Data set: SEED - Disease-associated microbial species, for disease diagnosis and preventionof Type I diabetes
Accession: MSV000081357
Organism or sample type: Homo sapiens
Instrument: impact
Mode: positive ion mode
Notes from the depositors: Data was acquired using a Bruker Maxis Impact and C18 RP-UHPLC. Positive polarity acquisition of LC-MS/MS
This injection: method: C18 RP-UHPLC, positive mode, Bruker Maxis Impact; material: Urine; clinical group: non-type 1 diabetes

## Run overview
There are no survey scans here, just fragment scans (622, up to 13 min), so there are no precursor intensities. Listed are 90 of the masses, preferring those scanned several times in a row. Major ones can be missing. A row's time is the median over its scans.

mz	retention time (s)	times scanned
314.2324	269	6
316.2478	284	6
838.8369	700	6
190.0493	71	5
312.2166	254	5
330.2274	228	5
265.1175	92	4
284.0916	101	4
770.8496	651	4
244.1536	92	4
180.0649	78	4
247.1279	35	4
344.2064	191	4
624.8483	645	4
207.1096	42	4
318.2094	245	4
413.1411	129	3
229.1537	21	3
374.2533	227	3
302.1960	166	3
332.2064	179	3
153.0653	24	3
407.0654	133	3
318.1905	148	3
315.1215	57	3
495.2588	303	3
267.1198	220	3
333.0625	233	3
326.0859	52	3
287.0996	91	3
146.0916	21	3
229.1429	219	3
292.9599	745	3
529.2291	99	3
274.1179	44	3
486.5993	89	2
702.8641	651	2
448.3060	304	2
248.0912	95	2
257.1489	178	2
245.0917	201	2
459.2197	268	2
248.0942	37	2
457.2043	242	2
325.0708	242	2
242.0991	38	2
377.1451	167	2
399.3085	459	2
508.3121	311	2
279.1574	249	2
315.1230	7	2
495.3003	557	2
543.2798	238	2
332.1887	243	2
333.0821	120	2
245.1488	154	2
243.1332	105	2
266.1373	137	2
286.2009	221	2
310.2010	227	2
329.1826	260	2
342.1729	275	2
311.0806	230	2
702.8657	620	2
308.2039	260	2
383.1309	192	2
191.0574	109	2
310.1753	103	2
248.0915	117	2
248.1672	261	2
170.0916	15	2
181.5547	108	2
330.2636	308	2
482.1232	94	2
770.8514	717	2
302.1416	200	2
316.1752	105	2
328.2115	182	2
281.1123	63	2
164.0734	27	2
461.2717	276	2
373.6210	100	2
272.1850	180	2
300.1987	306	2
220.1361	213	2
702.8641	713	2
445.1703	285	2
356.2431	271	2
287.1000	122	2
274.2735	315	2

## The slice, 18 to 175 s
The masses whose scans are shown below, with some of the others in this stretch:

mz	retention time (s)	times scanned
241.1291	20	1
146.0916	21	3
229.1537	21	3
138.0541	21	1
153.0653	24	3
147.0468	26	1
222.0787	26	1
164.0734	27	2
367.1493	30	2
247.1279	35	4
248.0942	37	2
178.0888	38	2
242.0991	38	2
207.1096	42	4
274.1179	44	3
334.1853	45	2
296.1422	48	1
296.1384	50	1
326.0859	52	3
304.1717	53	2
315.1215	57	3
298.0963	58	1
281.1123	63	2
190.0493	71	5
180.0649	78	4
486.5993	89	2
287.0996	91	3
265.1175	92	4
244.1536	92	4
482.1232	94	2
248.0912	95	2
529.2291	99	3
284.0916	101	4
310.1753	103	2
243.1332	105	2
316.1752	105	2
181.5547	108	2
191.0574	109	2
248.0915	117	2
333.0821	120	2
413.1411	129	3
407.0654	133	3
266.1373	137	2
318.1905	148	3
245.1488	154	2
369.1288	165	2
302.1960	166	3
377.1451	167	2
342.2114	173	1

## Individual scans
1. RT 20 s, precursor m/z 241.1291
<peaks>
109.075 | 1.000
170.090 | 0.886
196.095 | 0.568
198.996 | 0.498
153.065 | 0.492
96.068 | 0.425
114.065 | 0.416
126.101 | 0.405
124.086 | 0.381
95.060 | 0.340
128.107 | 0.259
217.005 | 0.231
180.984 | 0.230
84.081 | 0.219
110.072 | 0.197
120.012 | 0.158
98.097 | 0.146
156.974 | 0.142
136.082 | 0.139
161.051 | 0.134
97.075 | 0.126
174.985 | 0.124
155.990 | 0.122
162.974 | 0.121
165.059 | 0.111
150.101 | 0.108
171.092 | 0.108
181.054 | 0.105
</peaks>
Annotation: [M+H]+ of C10H16N4O3; best candidate, uncertain: Anserine, Cn1cncc1CC(NC(=O)CCN)C(=O)O.
Ranked candidates for C10H16N4O3 [M+H]+: Anserine, Cn1cncc1CC(NC(=O)CCN)C(=O)O (0.52); Balenine, Cn1cnc(CC(NC(=O)CCN)C(=O)O)c1 (0.07); none of these (0.41)
Fragment ions: 84.081 C5H10N+ loss of C5H7N3O3; 95.060 C5H7N2+ loss of C5H10N2O3; 98.097 C6H12N+ loss of C4H5N3O3; 109.075 C6H9N2+ loss of C4H8N2O3; 114.065 C4H8N3O+ loss of C6H9NO2; 124.086 C6H10N3+ loss of C4H7NO3; 126.101 C6H12N3+ loss of C4H5NO3; 128.107 C7H14NO+ loss of C3H3N3O2; 153.065 C7H9N2O2+ loss of C3H8N2O; 196.095 C8H12N4O2+•

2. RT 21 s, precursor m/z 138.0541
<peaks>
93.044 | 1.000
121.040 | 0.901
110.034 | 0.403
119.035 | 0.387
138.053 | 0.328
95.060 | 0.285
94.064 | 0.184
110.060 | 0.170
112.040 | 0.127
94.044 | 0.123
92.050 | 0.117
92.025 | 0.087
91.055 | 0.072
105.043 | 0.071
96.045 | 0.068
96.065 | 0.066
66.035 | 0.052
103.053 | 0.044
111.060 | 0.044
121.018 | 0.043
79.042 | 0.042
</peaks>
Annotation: The ion is C7H8NO2+. Much of the strong signal is not assigned to this ion.

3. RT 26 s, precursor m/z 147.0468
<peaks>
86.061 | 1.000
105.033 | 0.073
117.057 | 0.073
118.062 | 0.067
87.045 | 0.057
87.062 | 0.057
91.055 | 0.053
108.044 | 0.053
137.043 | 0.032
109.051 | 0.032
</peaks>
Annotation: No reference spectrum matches. Formula: undetermined. By mass alone: 87.045 C4H7O2+, 86.061 C4H8NO+.

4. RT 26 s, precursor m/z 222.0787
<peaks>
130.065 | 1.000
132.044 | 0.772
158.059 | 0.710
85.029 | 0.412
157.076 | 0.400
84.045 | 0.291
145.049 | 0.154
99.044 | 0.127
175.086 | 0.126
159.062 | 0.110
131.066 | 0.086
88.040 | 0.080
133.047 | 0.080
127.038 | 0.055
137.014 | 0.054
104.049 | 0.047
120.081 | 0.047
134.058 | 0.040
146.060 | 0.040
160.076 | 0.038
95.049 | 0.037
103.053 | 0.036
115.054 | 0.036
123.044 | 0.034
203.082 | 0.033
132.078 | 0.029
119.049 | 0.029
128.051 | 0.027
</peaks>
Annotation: Ion formula probably C8H16NO4S+. The call may need more than this one scan.

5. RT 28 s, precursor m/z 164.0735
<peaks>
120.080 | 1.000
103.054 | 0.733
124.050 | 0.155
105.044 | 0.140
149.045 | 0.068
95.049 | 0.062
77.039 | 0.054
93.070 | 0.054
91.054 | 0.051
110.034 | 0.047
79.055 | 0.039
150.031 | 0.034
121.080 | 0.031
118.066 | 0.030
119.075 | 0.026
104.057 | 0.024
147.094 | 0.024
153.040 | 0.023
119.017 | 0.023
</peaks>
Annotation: Ion formula probably C6H14NO2S+. The call may need more than this one scan. Much of the strong signal is not assigned to this ion.

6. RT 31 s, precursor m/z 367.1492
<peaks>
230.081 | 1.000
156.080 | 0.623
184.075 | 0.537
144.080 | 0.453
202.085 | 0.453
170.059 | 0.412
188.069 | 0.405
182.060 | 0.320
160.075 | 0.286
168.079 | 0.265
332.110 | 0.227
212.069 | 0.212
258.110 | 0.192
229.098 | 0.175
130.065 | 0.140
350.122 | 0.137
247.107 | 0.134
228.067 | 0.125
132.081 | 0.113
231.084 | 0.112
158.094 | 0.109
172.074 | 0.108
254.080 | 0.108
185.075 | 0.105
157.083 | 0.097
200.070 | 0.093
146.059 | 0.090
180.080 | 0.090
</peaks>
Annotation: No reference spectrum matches. Ranked ion formulas (unconfirmed): C17H23N2O7+ 0.86. Under C17H23N2O7+: assigned ions: 350.122 C17H20NO7+, 332.110 C17H18NO6+, 258.110 C15H16NO3+, 254.080 C15H12NO3+, 247.107 C13H15N2O3+, 230.081 C13H12NO3+, 229.098 C13H13N2O2+, 202.085 C12H12NO2+, 200.070 C12H10NO2+, 188.069 C11H10NO2+, 185.075 C4H13N2O6+, 184.075 C12H10NO+, 182.060 C12H8NO+, 180.080 C13H10N+, 170.059 C11H8NO+, 168.079 C12H10N+, 160.075 C10H10NO+, 156.080 C11H10N+, 146.059 C9H8NO+, 144.080 C10H10N+, 132.081 C9H10N+, 130.065 C9H8N+. Neutral losses: NH3 to 350.122.

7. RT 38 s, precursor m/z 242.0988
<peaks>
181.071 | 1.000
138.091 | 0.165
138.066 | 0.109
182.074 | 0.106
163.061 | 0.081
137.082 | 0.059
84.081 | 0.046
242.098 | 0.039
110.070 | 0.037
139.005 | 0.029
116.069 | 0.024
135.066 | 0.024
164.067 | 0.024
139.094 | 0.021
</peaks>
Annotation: Likely pantothenic acid, CC(C)(CO)C(O)C(=O)NCCC(=O)O (C9H17NO5, [M+Na]+). Another ion of the same compound would help confirm this.
Fragment ions: 84.081 C5H10N+ loss of C4H7NaO5; 138.091 C8H12NO+; 163.061 C6H11O5+ loss of C3H6NNa; 242.098 C9H17NNaO5+ precursor

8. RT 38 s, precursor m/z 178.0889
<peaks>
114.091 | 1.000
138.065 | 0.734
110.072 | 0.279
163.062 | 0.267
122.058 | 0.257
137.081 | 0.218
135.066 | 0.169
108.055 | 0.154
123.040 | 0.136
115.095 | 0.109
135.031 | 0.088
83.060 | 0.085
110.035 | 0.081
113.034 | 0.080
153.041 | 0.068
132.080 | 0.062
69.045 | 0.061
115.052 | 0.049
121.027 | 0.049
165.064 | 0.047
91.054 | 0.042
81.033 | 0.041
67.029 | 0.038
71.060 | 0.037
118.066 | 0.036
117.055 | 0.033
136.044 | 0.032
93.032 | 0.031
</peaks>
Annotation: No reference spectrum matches. Formula: undetermined.

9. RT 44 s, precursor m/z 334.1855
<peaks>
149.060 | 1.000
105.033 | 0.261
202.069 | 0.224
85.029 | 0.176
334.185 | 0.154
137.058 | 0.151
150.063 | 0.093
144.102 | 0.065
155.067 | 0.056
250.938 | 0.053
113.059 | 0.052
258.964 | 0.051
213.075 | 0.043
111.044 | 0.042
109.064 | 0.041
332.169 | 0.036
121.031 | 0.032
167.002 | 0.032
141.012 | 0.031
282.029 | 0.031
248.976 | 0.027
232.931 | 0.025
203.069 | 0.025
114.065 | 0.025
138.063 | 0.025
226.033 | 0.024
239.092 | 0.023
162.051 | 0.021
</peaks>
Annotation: The ion is C15H28NO7+. A better scan would help confirm this.
Fragment ions: 85.029 C4H5O2+; 105.033 C7H5O+; 109.064 C7H9O+; 111.044 C6H7O2+; 113.059 C6H9O2+; 137.058 C8H9O2+; 144.102 C7H14NO2+ loss of C8H14O5; 149.060 C9H9O2+; 334.185 C15H28NO7+ precursor

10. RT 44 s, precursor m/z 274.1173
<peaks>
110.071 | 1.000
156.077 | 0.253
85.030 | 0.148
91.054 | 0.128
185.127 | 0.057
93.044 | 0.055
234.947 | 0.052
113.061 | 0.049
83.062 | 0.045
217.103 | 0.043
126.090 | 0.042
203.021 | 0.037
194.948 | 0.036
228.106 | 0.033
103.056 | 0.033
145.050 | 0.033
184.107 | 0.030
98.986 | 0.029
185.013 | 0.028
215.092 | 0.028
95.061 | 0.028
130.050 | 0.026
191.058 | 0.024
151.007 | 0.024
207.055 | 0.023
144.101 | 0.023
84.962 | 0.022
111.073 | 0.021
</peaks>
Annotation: [M+H]+ of C14H15N3O3; best candidate, uncertain: O=C(Cc1ccccc1)NC(Cc1cnc[nH]1)C(=O)O. Class: Carboxylic acids and derivatives. A better scan would help confirm this.
Ranked candidates for C14H15N3O3 [M+H]+: O=C(Cc1ccccc1)NC(Cc1cnc[nH]1)C(=O)O (0.55); none of these (0.45)
Fragment ions: 91.054 C7H7+ loss of C7H9N3O3; 93.044 C5H5N2+ loss of C9H11NO3; 110.071 C5H8N3+ loss of C9H8O3; 126.090 C7H12NO+ loss of C7H4N2O2; 156.077 C6H10N3O2+ loss of C8H6O

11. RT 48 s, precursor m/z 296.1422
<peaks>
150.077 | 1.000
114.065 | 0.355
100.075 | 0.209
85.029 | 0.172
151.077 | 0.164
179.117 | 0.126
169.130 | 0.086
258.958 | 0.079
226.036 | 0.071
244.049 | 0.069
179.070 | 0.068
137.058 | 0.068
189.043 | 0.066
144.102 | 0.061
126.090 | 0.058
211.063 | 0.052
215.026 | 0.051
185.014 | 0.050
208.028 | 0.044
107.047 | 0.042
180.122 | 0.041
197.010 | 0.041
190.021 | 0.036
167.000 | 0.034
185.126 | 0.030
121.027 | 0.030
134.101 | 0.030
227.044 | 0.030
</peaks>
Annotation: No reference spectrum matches. Formula: undetermined. By mass alone: 144.102 C7H14NO2+, 114.065 C4H8N3O+, 85.029 C4H5O2+.

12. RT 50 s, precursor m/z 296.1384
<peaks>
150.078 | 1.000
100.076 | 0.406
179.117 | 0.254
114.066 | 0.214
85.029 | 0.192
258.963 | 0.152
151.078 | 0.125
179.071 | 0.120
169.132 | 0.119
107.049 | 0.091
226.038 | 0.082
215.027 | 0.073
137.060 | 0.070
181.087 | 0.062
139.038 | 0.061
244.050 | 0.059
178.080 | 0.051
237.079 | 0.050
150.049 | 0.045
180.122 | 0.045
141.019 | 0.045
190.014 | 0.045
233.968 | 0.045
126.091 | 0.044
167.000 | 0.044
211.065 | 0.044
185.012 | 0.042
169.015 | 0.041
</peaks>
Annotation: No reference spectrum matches. Ranked ion formulas (unconfirmed): C17H18N3O2+ 0.85. If right, neutral C17H17N3O2, [M+H]+. Under C17H18N3O2+: assigned product ions: 137.060 C8H9O2+, 126.091 C7H12NO+, 114.066 C4H8N3O+, 107.049 C7H7O+, 100.076 C5H10NO+, 85.029 C4H5O2+.

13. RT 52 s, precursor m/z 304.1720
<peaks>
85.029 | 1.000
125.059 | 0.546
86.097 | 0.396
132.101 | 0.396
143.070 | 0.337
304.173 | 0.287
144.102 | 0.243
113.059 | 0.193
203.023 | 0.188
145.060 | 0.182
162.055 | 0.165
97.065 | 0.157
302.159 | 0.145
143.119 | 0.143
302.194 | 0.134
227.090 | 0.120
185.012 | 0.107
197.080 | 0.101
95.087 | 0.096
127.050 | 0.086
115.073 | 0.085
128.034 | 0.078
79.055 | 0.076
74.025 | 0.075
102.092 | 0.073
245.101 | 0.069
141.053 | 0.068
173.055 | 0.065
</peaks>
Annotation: Ion C14H26NO6+, likely [M+H]+ of C14H25NO6; structure open.
Fragment ions: 79.055 C6H7+; 85.029 C4H5O2+; 86.097 C5H12N+; 97.065 C6H9O+; 102.092 C5H12NO+; 113.059 C6H9O2+ loss of C8H17NO4; 125.059 C7H9O2+ loss of C7H17NO4; 128.034 C5H6NO3+ loss of C9H20O3; 132.101 C6H14NO2+ loss of C8H12O4; 143.070 C7H11O3+ loss of C7H15NO3; 144.102 C7H14NO2+ loss of C7H12O4; 162.055 C9H8NO2+; 227.090 C11H15O5+; 245.101 C11H17O6+ loss of C3H9N; 304.173 C14H26NO6+ precursor

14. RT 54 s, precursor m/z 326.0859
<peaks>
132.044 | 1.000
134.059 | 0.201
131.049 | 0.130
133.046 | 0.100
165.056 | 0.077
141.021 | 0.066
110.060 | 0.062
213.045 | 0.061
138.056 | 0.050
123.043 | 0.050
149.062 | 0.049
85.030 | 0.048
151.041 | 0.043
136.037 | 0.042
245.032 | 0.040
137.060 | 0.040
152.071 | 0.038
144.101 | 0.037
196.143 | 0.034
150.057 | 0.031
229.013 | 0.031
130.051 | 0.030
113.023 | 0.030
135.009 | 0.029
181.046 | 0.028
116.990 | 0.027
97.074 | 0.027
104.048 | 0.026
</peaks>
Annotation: Ion C14H16NO8+, likely [M+H]+ of C14H15NO8; structure open.
Ranked candidates for C14H15NO8 [M+H]+: O=C1Nc2ccccc2C1OC1OC(C(=O)O)C(O)C(O)C1O (in silico) (0.20); Dihyroxy-1H-indole glucuronide I, O=C(O)C1OC(Oc2cc3[nH]ccc3cc2O)C(O)C(O)C1O (0.04); none of these (0.76)
Fragment ions: 110.060 C6H8NO+; 123.043 C7H7O2+; 131.049 C9H7O+ loss of C5H9NO7; 132.044 C8H6NO+ loss of C6H10O7; 134.059 C8H8NO+ loss of C6H8O7; 138.056 C7H8NO2+ loss of C7H8O6

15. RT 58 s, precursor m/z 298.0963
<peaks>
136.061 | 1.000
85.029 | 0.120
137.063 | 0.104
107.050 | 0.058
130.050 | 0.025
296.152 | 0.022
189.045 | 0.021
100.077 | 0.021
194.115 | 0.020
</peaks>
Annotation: Tentatively 5'-methylthioadenosine, CSCC1OC(n2cnc3c(N)ncnc32)C(O)C1O or a related isomer (C11H15N5O3S, [M+H]+).
Ranked candidates for C11H15N5O3S [M+H]+: 5'-methylthioadenosine, CSCC1OC(n2cnc3c(N)ncnc32)C(O)C1O (0.23); CCSC1OC(n2cnc3c(N)ncnc32)C(O)C1O (in silico) (0.03); none of these (0.74)
Fragment ions: 85.029 C4H5O2+; 107.050 C7H7O+ loss of C4H9N5O2S; 136.061 C5H6N5+ loss of C6H10O3S

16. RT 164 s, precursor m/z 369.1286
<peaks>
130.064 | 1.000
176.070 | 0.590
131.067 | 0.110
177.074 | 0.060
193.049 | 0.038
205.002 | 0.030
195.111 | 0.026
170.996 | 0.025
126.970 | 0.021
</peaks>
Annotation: Ion C16H21N2O8+, likely [M+NH4]+ of C16H17NO8; structure open.
Ranked candidates for C16H17NO8 [M+NH4]+: O=C(O)Cc1cn(C2OC(C(=O)O)C(O)C(O)C2O)c2ccccc12 (in silico) (0.13); Indolylacetylglucuronide, O=C(Cc1c[nH]c2ccccc12)OC1OC(C(=O)O)C(O)C(O)C1O (0.05); none of these (0.82)
Fragment ions: 130.064 C9H8N+; 176.070 C10H10NO2+ loss of C6H11NO6

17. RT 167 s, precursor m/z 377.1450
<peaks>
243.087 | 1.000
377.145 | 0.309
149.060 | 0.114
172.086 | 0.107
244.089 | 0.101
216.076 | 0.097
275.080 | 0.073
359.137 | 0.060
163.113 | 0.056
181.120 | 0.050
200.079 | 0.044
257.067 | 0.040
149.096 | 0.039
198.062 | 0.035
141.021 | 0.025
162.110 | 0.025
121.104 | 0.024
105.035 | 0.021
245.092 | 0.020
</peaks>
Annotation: C17H20N4O6, [M+H]+: Riboflavin or an isomer (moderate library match). O=c1nc2n(CC(O)C(O)C(O)CO)c3cc(C)c(C)cc3nc-2c(=O)[nH]1. Compound class: Organoheterocyclic compounds > Pteridines and derivatives.
Fragment ions: 172.086 C10H10N3+; 377.145 C17H21N4O6+ precursor

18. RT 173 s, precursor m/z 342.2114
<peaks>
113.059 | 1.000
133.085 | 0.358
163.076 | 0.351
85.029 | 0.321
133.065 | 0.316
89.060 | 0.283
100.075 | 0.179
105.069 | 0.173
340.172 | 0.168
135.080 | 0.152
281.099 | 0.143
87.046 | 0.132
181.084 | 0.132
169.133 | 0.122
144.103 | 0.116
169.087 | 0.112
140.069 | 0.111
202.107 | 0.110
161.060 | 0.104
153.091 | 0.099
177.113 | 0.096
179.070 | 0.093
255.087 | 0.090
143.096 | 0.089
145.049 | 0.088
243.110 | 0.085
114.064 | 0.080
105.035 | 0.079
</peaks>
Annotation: Ion C14H32NO8+, likely [M+NH4]+ of C14H28O8; structure open.
Fragment ions: 85.029 C4H5O2+; 89.060 C4H9O2+; 105.069 C8H9+; 113.059 C6H9O2+; 133.065 C9H9O+; 133.085 C6H13O3+; 135.080 C9H11O+; 145.049 C6H9O4+; 153.091 C9H13O2+; 161.060 C10H9O2+; 163.076 C10H11O2+; 169.087 C12H11N+•; 179.070 C10H11O3+; 181.084 C10H13O3+

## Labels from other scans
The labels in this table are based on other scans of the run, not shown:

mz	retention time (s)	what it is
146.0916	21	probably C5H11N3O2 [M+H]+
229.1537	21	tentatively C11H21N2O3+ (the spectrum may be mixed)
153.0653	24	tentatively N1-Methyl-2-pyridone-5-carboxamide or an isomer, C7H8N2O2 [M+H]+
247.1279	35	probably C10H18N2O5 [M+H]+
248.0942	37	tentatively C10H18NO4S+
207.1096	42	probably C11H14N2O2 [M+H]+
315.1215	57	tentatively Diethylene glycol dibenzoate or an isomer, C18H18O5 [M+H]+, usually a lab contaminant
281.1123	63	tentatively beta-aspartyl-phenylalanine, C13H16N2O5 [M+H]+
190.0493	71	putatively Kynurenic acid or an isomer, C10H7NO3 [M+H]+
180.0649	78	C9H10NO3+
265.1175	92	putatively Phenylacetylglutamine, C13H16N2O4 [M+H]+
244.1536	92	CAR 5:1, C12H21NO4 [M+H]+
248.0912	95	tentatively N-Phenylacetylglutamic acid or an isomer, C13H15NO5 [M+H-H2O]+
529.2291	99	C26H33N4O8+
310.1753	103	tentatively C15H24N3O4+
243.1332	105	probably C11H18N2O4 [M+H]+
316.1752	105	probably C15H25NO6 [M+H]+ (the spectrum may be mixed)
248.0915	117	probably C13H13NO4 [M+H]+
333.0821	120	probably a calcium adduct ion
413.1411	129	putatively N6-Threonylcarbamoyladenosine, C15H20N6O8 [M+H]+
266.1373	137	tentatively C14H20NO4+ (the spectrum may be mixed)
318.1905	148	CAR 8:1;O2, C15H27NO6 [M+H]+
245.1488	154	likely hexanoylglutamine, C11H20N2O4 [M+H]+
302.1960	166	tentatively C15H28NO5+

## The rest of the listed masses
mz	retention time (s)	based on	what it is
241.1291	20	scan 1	tentatively Anserine, C10H16N4O3 [M+H]+
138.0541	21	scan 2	probably C7H8NO2+ (the spectrum may be mixed)
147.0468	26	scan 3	not assigned
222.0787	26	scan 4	tentatively C8H16NO4S+
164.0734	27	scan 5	tentatively C6H14NO2S+ (the spectrum may be mixed)
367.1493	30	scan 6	not assigned
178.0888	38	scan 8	not assigned
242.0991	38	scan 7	likely pantothenic acid, C9H17NO5 [M+Na]+
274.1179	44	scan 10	tentatively O=C(Cc1ccccc1)NC(Cc1cnc[nH]1)C(=O)O, C14H15N3O3 [M+H]+
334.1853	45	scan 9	probably C15H28NO7+
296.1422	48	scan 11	not assigned
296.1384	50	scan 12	not assigned
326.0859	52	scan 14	probably C14H15NO8 [M+H]+
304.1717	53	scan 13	probably C14H25NO6 [M+H]+
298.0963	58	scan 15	tentatively 5'-methylthioadenosine or an isomer, C11H15N5O3S [M+H]+
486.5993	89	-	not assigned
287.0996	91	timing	probably [M+Na]+ of the molecule that gives 265.1175 (putatively Phenylacetylglutamine)
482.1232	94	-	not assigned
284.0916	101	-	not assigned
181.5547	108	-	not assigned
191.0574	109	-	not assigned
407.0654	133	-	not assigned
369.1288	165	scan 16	probably C16H17NO8 [M+NH4]+
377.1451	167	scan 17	tentatively Riboflavin or an isomer, C17H20N4O6 [M+H]+
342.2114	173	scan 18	probably C14H28O8 [M+NH4]+

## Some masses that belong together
- At 92 s, 2 masses probably come from one molecule, putatively Phenylacetylglutamine (C13H16N2O4): 265.1175 [M+H]+ and 287.0996 [M+Na]+.